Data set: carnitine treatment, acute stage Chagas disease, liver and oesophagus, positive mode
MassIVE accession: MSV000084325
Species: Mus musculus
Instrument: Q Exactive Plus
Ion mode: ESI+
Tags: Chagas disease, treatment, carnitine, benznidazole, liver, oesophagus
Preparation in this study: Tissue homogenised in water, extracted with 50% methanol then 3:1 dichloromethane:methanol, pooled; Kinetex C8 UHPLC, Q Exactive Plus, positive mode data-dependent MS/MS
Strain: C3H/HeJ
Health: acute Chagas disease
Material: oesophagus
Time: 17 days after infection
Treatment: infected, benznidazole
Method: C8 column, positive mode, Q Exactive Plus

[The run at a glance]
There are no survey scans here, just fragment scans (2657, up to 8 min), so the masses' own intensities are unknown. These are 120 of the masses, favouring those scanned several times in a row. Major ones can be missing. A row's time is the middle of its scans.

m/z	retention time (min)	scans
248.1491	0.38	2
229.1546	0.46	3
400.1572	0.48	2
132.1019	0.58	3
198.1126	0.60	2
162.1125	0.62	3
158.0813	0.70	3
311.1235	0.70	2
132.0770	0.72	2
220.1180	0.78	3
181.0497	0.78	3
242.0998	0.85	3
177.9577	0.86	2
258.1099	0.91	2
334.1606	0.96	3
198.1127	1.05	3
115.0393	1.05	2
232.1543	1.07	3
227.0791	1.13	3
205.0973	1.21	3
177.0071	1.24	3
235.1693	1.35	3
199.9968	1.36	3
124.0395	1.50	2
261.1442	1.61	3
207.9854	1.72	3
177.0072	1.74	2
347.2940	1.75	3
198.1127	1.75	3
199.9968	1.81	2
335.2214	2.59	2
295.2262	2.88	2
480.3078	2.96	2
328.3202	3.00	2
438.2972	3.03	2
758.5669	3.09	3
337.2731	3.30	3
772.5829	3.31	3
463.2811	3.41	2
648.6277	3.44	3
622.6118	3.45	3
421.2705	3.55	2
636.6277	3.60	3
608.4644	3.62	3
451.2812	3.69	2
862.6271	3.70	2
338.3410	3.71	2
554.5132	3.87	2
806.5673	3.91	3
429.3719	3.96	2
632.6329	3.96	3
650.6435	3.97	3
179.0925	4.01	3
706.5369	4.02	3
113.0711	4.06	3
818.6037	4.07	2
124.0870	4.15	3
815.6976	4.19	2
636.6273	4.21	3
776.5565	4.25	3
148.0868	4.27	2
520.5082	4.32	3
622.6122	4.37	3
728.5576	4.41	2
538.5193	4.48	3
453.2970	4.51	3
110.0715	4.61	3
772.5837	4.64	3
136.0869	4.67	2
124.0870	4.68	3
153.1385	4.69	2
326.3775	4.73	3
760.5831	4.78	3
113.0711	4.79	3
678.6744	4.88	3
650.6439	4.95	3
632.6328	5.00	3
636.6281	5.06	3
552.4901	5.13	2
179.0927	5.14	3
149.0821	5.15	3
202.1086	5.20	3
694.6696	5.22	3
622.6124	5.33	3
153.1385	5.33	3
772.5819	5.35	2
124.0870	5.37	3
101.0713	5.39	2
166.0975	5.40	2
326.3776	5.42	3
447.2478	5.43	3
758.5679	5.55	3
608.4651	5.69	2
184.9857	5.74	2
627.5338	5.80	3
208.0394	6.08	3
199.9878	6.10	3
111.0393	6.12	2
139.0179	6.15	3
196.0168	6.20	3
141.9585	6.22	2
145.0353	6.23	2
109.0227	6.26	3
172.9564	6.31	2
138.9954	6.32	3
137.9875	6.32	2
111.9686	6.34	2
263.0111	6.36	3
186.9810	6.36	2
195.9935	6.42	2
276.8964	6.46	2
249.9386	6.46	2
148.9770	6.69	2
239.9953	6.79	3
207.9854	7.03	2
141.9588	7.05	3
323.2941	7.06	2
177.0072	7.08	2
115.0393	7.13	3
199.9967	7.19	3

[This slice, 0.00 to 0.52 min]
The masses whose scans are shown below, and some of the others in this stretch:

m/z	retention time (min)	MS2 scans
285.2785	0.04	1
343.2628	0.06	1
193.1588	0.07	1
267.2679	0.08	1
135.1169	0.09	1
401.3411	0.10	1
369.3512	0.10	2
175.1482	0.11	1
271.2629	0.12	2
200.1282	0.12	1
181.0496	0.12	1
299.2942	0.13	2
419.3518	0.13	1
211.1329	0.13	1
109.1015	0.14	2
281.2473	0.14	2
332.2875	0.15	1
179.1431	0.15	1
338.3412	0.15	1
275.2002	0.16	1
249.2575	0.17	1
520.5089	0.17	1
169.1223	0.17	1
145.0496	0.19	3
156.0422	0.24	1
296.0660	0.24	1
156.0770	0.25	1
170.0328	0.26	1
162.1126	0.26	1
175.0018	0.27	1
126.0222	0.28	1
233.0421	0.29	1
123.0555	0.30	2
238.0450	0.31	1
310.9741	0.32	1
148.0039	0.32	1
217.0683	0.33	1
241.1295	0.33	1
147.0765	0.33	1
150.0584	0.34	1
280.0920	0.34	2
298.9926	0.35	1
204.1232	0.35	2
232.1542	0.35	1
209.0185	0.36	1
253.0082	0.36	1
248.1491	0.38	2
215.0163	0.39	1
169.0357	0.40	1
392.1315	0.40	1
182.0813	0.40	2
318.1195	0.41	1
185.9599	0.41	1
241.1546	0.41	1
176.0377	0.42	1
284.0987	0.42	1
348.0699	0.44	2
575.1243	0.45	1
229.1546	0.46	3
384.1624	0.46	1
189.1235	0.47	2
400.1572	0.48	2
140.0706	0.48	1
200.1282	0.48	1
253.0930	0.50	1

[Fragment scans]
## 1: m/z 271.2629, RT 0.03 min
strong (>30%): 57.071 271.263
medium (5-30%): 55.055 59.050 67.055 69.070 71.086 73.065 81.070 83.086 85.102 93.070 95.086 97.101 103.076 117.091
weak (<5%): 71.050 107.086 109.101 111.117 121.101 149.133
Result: Ion C17H35O2+, likely [M+H]+ of C17H34O2; structure open. Class: Fatty Acyls.
Peaks:
55.055 = C4H7+
57.071 = C4H9+
59.050 = C3H7O+
67.055 = C5H7+
69.070 = C5H9+
71.050 = C4H7O+
71.086 = C5H11+
73.065 = C4H9O+ (C13H26O lost)
81.070 = C6H9+
83.086 = C6H11+ (C11H24O2 lost)
85.102 = C6H13+ (C11H22O2 lost)
93.070 = C7H9+
95.086 = C7H11+
97.101 = C7H13+ (C10H22O2 lost)
103.076 = C5H11O2+ (C12H24 lost)
107.086 = C8H11+
109.101 = C8H13+
111.117 = C8H15+ (C9H20O2 lost)
117.091 = C6H13O2+ (C11H22 lost)
121.101 = C9H13+
149.133 = C11H17+
271.263 = C17H35O2+ (precursor)
Possible structures for C17H34O2 [M+H]+ (probability):
0.21 Methyl hexadecanoate, CCCCCCCCCCCCCCCC(=O)OC
0.79 not listed

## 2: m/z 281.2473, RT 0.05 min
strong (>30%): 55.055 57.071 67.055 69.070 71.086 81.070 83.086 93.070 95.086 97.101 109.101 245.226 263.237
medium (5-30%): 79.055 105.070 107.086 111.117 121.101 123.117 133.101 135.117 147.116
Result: The ion is C18H33O2+. Class: Fatty Acyls.
Peaks:
55.055 = C4H7+
57.071 = C4H9+
67.055 = C5H7+
69.070 = C5H9+
71.086 = C5H11+
79.055 = C6H7+
81.070 = C6H9+
83.086 = C6H11+ (C12H22O2 lost)
93.070 = C7H9+ (C11H24O2 lost)
95.086 = C7H11+ (C11H22O2 lost)
97.101 = C7H13+ (C11H20O2 lost)
105.070 = C8H9+
107.086 = C8H11+ (C10H22O2 lost)
109.101 = C8H13+ (C10H20O2 lost)
111.117 = C8H15+ (C10H18O2 lost)
121.101 = C9H13+ (C9H20O2 lost)
123.117 = C9H15+ (C9H18O2 lost)
133.101 = C10H13+
135.117 = C10H15+ (C8H18O2 lost)
147.116 = C11H15+
263.237 = C18H31O+ (H2O lost)

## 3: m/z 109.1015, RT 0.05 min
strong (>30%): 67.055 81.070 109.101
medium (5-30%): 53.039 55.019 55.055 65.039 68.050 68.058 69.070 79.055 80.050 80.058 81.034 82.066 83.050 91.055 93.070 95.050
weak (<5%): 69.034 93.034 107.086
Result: The ion is C8H13+.
Peaks:
53.039 = C4H5+ (C4H8 lost)
55.055 = C4H7+ (C4H6 lost)
65.039 = C5H5+ (C3H8 lost)
67.055 = C5H7+ (C3H6 lost)
69.070 = C5H9+ (C3H4 lost)
79.055 = C6H7+ (C2H6 lost)
81.070 = C6H9+ (C2H4 lost)
93.070 = C7H9+ (CH4 lost)
109.101 = C8H13+ (precursor)

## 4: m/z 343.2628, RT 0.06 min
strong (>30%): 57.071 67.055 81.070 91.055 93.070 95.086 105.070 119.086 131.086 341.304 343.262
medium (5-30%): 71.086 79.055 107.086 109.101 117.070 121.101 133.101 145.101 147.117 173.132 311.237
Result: The ion is C23H35O2+. Class: Fatty Acyls.
Peaks:
57.071 = C4H9+
67.055 = C5H7+
71.086 = C5H11+
79.055 = C6H7+
81.070 = C6H9+
91.055 = C7H7+
93.070 = C7H9+
95.086 = C7H11+
105.070 = C8H9+
107.086 = C8H11+
109.101 = C8H13+
117.070 = C9H9+
119.086 = C9H11+
121.101 = C9H13+
131.086 = C10H11+
133.101 = C10H13+
145.101 = C11H13+ (C12H22O2 lost)
147.117 = C11H15+ (C12H20O2 lost)
173.132 = C13H17+ (C10H18O2 lost)
311.237 = C22H31O+ (CH4O lost)
343.262 = C23H35O2+ (precursor)

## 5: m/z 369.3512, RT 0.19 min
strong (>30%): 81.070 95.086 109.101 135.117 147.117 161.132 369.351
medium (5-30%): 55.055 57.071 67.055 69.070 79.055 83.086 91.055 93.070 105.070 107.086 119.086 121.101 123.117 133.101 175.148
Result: The ion is C27H45+. Class: Steroids and steroid derivatives.
Peaks:
55.055 = C4H7+
57.071 = C4H9+
67.055 = C5H7+
69.070 = C5H9+
79.055 = C6H7+
81.070 = C6H9+
83.086 = C6H11+
91.055 = C7H7+
93.070 = C7H9+
95.086 = C7H11+
105.070 = C8H9+
107.086 = C8H11+
109.101 = C8H13+
119.086 = C9H11+
121.101 = C9H13+
123.117 = C9H15+
133.101 = C10H13+
135.117 = C10H15+
147.117 = C11H15+
161.132 = C12H17+
175.148 = C13H19+ (C14H26 lost)
369.351 = C27H45+ (precursor)

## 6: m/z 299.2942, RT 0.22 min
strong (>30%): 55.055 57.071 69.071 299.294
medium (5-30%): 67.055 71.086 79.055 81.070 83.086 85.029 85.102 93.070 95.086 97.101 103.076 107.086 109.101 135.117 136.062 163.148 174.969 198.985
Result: Ion C19H39O2+, likely [M+H]+ of C19H38O2; structure open.
Peaks:
55.055 = C4H7+
57.071 = C4H9+
67.055 = C5H7+
69.071 = C5H9+
71.086 = C5H11+
79.055 = C6H7+
81.070 = C6H9+
83.086 = C6H11+
85.102 = C6H13+
93.070 = C7H9+
95.086 = C7H11+
97.101 = C7H13+
103.076 = C5H11O2+ (C14H28 lost)
107.086 = C8H11+
109.101 = C8H13+
135.117 = C10H15+
163.148 = C12H19+
299.294 = C19H39O2+ (precursor)

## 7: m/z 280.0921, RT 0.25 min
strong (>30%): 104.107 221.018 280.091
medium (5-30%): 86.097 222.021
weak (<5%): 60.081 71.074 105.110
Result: Glycero-3-phosphocholine, C8H20NO6P, [M+Na]+, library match (level 2). SMILES C[N+](C)(C)CCOP(=O)([O-])OCC(O)CO. Compound class: Lipids and lipid-like molecules / Glycerophospholipids.
Peaks:
60.081 = C3H10N+ protonated trimethylamine
86.097 = C5H12N+ (C3H8NaO6P lost)
104.107 = C5H14NO+ choline
221.018 = C5H11NaO6P+ (C3H9N lost)
280.091 = C8H20NNaO6P+ (precursor)

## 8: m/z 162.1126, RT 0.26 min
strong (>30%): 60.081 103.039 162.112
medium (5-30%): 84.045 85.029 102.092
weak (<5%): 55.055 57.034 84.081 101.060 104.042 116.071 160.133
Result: The ion is C7H16NO3+. Class: Organonitrogen compounds.
Peaks:
55.055 = C4H7+ (C3H9NO3 lost)
60.081 = C3H10N+ (C4H6O3 lost)
84.045 = C4H6NO+
85.029 = C4H5O2+
101.060 = C5H9O2+ (C2H7NO lost)
102.092 = C5H12NO+ (C2H4O2 lost)
103.039 = C4H7O3+ (C3H9N lost)
116.071 = C5H10NO2+ (C2H6O lost)
162.112 = C7H16NO3+ (precursor)

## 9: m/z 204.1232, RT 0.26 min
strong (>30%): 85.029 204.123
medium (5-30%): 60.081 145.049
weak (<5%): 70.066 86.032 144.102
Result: [M]+ of Acetylcarnitine (C9H18NO4); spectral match. CC(=O)OC(CC(=O)O)C[N+](C)(C)C. Belongs to Fatty Acyls.
Peaks:
60.081 = C3H10N+ protonated trimethylamine
85.029 = C4H5O2+ acylcarnitine marker
144.102 = C7H14NO2+ (C2H4O2 lost)
145.049 = C6H9O4+ (C3H9N lost)
204.123 = C9H18NO4+ (precursor)

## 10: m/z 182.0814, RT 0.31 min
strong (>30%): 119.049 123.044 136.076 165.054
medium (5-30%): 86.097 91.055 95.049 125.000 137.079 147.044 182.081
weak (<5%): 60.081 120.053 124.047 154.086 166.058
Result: The ion is C9H12NO3+. Class: Carboxylic acids and derivatives.
Peaks:
91.055 = C7H7+ (C2H5NO3 lost)
95.049 = C6H7O+ (C3H5NO2 lost)
119.049 = C8H7O+ (CH5NO2 lost)
123.044 = C7H7O2+ (C2H5NO lost)
136.076 = C8H10NO+ (CH2O2 lost)
147.044 = C9H7O2+ (H2O + NH3 lost)
165.054 = C9H9O3+ (NH3 lost)
182.081 = C9H12NO3+ (precursor)

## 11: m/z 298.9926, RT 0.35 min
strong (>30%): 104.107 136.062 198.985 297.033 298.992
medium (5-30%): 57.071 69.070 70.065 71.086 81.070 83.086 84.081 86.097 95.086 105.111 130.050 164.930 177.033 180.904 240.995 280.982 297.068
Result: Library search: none. No confident formula. Small ions: 95.086 C7H11+, 86.097 C5H12N+, 84.081 C5H10N+, 83.086 C6H11+, 81.070 C6H9+, 71.086 C5H11+, 70.065 C4H8N+, 69.070 C5H9+, 57.071 C4H9+. Possible markers: 86.097 (leucine or isoleucine immonium), 84.081 (lysine or pipecolate immonium), 70.065 (proline immonium).

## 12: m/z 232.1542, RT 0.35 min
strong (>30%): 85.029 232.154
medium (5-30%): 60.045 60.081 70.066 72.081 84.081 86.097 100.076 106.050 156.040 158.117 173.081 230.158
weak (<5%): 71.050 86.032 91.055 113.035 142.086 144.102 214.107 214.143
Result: [M+H]+ of CAR 4:0, C11H21NO4 (rule-based lipid annotation).
Peaks:
60.045 = C2H6NO+ (C9H16O3 lost)
60.081 = C3H10N+ (C8H12O4 lost)
70.066 = C4H8N+ (C7H14O4 lost)
72.081 = C4H10N+ (C7H12O4 lost)
84.081 = C5H10N+ (C6H12O4 lost)
85.029 = C4H5O2+ (C7H17NO2 lost)
86.097 = C5H12N+ (C6H10O4 lost)
100.076 = C5H10NO+ (C6H12O3 lost)
106.050 = C3H8NO3+ (C8H14O lost)
158.117 = C8H16NO2+ (C3H6O2 lost)
173.081 = C8H13O4+ (C3H9N lost)
232.154 = C11H22NO4+ (precursor)

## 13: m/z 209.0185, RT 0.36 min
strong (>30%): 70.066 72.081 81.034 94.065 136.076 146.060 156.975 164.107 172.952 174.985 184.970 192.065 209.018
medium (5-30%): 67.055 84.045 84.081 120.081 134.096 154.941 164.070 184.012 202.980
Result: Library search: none. No confident formula. Small ions: 84.045 C4H6NO+. Possible markers: 84.045 (glutamate or glutamine fragment).

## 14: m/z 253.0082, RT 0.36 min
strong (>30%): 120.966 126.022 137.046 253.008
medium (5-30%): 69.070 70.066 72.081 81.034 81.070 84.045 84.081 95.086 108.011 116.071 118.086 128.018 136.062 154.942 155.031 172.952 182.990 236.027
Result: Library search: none. No confident formula. Mass differences fit H3PO4 to 155.031, C5H8O4 to 120.966.

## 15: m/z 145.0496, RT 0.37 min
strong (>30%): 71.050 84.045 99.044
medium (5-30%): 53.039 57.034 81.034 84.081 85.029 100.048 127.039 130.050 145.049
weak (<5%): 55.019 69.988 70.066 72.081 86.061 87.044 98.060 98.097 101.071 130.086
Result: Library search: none. No confident formula. Mass differences fit H2O to 127.039, CH2O2 to 99.044, C2H2O3 to 71.050. Small ions: 99.044 C5H7O2+, 85.029 C4H5O2+, 84.045 C4H6NO+, 81.034 C5H5O+, 71.050 C4H7O+, 57.034 C3H5O+, 53.039 C4H5+. Possible markers: 84.045 (glutamate or glutamine fragment).

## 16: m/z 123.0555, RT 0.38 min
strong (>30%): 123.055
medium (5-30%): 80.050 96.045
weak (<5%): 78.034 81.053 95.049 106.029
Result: Best structure, with high confidence: Nicotinamide, NC(=O)c1cccnc1 (C6H6N2O, [M+H]+). Class: Pyridines and derivatives.
Peaks:
78.034 = C5H4N+ (CH3NO lost)
80.050 = C5H6N+ (HNCO lost)
96.045 = C5H6NO+ (HCN lost)
106.029 = C6H4NO+ (NH3 lost)
123.055 = C6H7N2O+ (precursor)
Possible structures for C6H6N2O [M+H]+ (probability):
0.90 Nicotinamide, NC(=O)c1cccnc1
0.10 not listed

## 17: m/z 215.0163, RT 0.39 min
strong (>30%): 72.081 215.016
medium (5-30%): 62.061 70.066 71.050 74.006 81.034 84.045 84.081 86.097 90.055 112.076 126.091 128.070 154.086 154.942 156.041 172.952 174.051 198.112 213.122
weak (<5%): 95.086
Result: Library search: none. No confident formula.

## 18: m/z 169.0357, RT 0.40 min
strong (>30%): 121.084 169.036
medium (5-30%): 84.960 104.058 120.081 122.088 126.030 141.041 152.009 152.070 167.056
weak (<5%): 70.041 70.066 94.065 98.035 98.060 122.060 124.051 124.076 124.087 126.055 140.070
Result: Ion formula probably C5H5N4O3+.

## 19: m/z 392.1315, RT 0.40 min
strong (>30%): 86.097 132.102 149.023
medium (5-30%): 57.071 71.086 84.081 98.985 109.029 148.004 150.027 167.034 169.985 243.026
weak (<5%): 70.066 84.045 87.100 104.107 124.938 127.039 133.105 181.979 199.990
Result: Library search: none. Formula candidates: C17H23NNaO8+ 0.12; C14H27KNO9+ 0.09. Small ions: 86.097 C5H12N+, 84.081 C5H10N+, 71.086 C5H11+, 57.071 C4H9+. Possible markers: 86.097 (leucine or isoleucine immonium).

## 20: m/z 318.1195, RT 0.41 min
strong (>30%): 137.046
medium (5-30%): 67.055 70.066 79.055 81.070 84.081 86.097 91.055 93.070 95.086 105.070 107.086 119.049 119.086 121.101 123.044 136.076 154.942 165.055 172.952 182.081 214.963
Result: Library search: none. No confident formula. Small ions: 121.101 C9H13+, 119.086 C9H11+, 107.086 C8H11+, 105.070 C8H9+, 95.086 C7H11+, 93.070 C7H9+, 91.055 C7H7+, 86.097 C5H12N+, 84.081 C5H10N+, 81.070 C6H9+, 79.055 C6H7+, 70.066 C4H8N+, 67.055 C5H7+.

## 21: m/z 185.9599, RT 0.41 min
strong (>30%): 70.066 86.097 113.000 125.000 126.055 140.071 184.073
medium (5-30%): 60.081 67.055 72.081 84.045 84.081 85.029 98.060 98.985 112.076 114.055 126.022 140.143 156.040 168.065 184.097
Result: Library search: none. No confident formula.

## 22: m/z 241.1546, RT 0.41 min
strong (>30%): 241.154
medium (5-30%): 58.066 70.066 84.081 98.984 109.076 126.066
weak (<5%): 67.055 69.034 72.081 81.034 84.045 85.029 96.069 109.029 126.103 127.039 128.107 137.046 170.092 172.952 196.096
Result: Ion formula probably C12H21N2O3+.
Peaks:
58.066 = C3H8N+ (C9H13NO3 lost)
67.055 = C5H7+ (C7H14N2O3 lost)
69.034 = C4H5O+ (C8H16N2O2 lost)
70.066 = C4H8N+ (C8H13NO3 lost)
72.081 = C4H10N+ (C8H11NO3 lost)
81.034 = C5H5O+ (C7H16N2O2 lost)
84.045 = C4H6NO+ (C8H15NO2 lost)
84.081 = C5H10N+ (C7H11NO3 lost)
85.029 = C4H5O2+ (C8H16N2O lost)
109.029 = C6H5O2+ (C6H16N2O lost)
109.076 = C6H9N2+ (C6H12O3 lost)
127.039 = C6H7O3+ (C6H14N2 lost)
128.107 = C7H14NO+ (C5H7NO2 lost)
196.096 = C10H14NO3+ (C2H7N lost)
241.154 = C12H21N2O3+ (precursor)
Possible structures for C12H17NO3 [M+NH4]+ (probability):
0.43 Ethamivan, CCN(CC)C(=O)c1ccc(O)c(OC)c1
0.57 not listed

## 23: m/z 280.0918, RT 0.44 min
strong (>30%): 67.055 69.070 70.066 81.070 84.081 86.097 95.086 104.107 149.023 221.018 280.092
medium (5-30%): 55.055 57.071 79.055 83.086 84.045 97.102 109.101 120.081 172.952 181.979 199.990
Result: Likely Glycero-3-phosphocholine, C[N+](C)(C)CCOP(=O)([O-])OCC(O)CO (C8H20NO6P, [M+Na]+). This scan alone may not settle the call.
Peaks:
55.055 = C4H7+
57.071 = C4H9+
67.055 = C5H7+
69.070 = C5H9+
70.066 = C4H8N+
79.055 = C6H7+
81.070 = C6H9+
83.086 = C6H11+
84.045 = C4H6NO+
84.081 = C5H10N+
86.097 = C5H12N+ (C3H8NaO6P lost)
95.086 = C7H11+
97.102 = C7H13+
104.107 = C5H14NO+ choline
109.101 = C8H13+
120.081 = C8H10N+
221.018 = C5H11NaO6P+ (C3H9N lost)
280.092 = C8H20NNaO6P+ (precursor)
Possible structures for C8H20NO6P [M+Na]+ (probability):
0.77 Glycero-3-phosphocholine, C[N+](C)(C)CCOP(=O)([O-])OCC(O)CO
0.05 beta-glycerylphosphocholine, C[N+](C)(C)CCOP(=O)([O-])OC(CO)CO
0.18 not listed

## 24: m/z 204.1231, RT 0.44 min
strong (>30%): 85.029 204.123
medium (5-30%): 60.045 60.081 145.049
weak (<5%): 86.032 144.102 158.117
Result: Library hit: Acetylcarnitine; C9H18NO4; [M]+; CC(=O)OC(CC(=O)O)C[N+](C)(C)C. In shorthand, CAR 2:0. Class: Lipids and lipid-like molecules / Fatty Acyls.
Peaks:
60.081 = C3H10N+ protonated trimethylamine
85.029 = C4H5O2+ acylcarnitine marker
144.102 = C7H14NO2+ (C2H4O2 lost)
145.049 = C6H9O4+ (C3H9N lost)
204.123 = C9H18NO4+ (precursor)

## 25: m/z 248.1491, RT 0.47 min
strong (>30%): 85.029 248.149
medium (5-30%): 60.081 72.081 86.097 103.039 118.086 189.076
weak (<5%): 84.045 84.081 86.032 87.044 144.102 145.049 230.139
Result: acylcarnitine; CAR 4:0;O; C11H21NO5; [M+H]+.
Peaks:
60.081 = C3H10N+ (C8H12O5 lost)
72.081 = C4H10N+ (C7H12O5 lost)
85.029 = C4H5O2+ (C7H17NO3 lost)
86.097 = C5H12N+ (C6H10O5 lost)
103.039 = C4H7O3+ (C7H15NO2 lost)
118.086 = C5H12NO2+ (C6H10O3 lost)
189.076 = C8H13O5+ (C3H9N lost)
248.149 = C11H22NO5+ (precursor)

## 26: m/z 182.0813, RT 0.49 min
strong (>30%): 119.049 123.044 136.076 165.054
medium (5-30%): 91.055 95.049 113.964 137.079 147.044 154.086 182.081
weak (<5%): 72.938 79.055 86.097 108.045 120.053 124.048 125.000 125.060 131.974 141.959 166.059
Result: The ion is C9H12NO3+. Class: Carboxylic acids and derivatives.
Peaks:
91.055 = C7H7+ (C2H5NO3 lost)
95.049 = C6H7O+ (C3H5NO2 lost)
108.045 = C6H6NO+ (C3H6O2 lost)
119.049 = C8H7O+ (CH5NO2 lost)
123.044 = C7H7O2+ (C2H5NO lost)
136.076 = C8H10NO+ (CH2O2 lost)
147.044 = C9H7O2+ (H2O + NH3 lost)
154.086 = C8H12NO2+ (CO lost)
165.054 = C9H9O3+ (NH3 lost)
182.081 = C9H12NO3+ (precursor)

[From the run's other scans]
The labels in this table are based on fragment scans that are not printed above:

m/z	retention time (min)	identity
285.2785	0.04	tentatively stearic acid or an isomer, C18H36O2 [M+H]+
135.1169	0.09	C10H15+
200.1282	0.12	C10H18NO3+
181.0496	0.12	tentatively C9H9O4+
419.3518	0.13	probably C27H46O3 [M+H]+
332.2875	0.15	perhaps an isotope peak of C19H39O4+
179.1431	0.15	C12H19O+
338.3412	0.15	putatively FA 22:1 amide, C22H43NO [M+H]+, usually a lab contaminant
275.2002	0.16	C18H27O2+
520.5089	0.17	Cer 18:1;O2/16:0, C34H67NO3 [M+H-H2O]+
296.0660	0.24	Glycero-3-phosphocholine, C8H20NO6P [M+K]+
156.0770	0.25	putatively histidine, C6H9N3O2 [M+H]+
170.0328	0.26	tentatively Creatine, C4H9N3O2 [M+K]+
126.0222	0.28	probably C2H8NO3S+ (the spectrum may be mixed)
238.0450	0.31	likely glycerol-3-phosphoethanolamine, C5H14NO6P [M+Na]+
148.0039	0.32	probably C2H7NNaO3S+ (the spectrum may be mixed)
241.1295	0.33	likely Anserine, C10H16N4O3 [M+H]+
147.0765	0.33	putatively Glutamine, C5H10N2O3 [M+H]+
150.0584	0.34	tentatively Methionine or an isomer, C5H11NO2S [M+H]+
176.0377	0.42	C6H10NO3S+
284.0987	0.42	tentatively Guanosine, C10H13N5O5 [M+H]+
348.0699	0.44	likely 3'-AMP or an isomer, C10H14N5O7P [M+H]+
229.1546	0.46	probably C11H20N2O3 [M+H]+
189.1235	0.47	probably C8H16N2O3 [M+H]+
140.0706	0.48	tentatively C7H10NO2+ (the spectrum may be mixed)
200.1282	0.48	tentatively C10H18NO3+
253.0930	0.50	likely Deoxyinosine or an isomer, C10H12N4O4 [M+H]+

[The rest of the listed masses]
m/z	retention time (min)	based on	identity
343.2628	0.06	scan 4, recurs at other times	C23H35O2+ (perhaps background, or a peak's tail)
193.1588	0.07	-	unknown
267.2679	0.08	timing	probably [M+H-H2O]+ of the molecule that gives 285.2785 (tentatively stearic acid or an isomer)
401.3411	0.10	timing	probably [M+H-H2O]+ of the molecule that gives 419.3518 (C27H46O3)
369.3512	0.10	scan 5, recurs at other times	C27H45+ (perhaps background, or a peak's tail)
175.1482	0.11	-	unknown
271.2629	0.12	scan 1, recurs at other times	probably C17H34O2 [M+H]+ (perhaps background, or a peak's tail)
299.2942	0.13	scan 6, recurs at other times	probably C19H38O2 [M+H]+ (perhaps background, or a peak's tail)
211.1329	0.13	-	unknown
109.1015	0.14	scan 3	C8H13+
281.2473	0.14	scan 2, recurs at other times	C18H33O2+ (perhaps background, or a peak's tail)
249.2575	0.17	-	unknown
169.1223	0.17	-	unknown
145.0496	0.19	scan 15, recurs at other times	unknown (perhaps background, or a peak's tail)
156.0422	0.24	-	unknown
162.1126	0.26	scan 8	C7H16NO3+
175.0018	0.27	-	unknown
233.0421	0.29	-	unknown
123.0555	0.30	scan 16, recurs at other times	Nicotinamide, C6H6N2O [M+H]+ (perhaps background, or a peak's tail)
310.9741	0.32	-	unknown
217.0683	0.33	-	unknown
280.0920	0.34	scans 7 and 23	putatively Glycero-3-phosphocholine, C8H20NO6P [M+Na]+
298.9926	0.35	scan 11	unknown
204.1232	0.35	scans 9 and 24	putatively Acetylcarnitine, C9H18NO4 [M]+
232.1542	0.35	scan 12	CAR 4:0, C11H21NO4 [M+H]+
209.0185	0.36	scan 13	unknown
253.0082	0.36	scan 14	unknown
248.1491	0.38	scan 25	CAR 4:0;O, C11H21NO5 [M+H]+
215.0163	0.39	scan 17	unknown
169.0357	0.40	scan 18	tentatively C5H5N4O3+
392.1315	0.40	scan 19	unknown
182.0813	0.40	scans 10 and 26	C9H12NO3+
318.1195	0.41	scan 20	unknown
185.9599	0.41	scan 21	unknown
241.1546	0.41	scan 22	tentatively C12H21N2O3+
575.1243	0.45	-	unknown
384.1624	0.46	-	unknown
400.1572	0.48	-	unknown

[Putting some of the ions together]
- At 0.04 min, 2 masses probably come from one molecule, tentatively stearic acid or an isomer (C18H36O2): 285.2785 [M+H]+ and 267.2679 [M+H-H2O]+.
- At 0.13 min, 2 masses probably come from one molecule, C27H46O3: 419.3518 [M+H]+ and 401.3411 [M+H-H2O]+.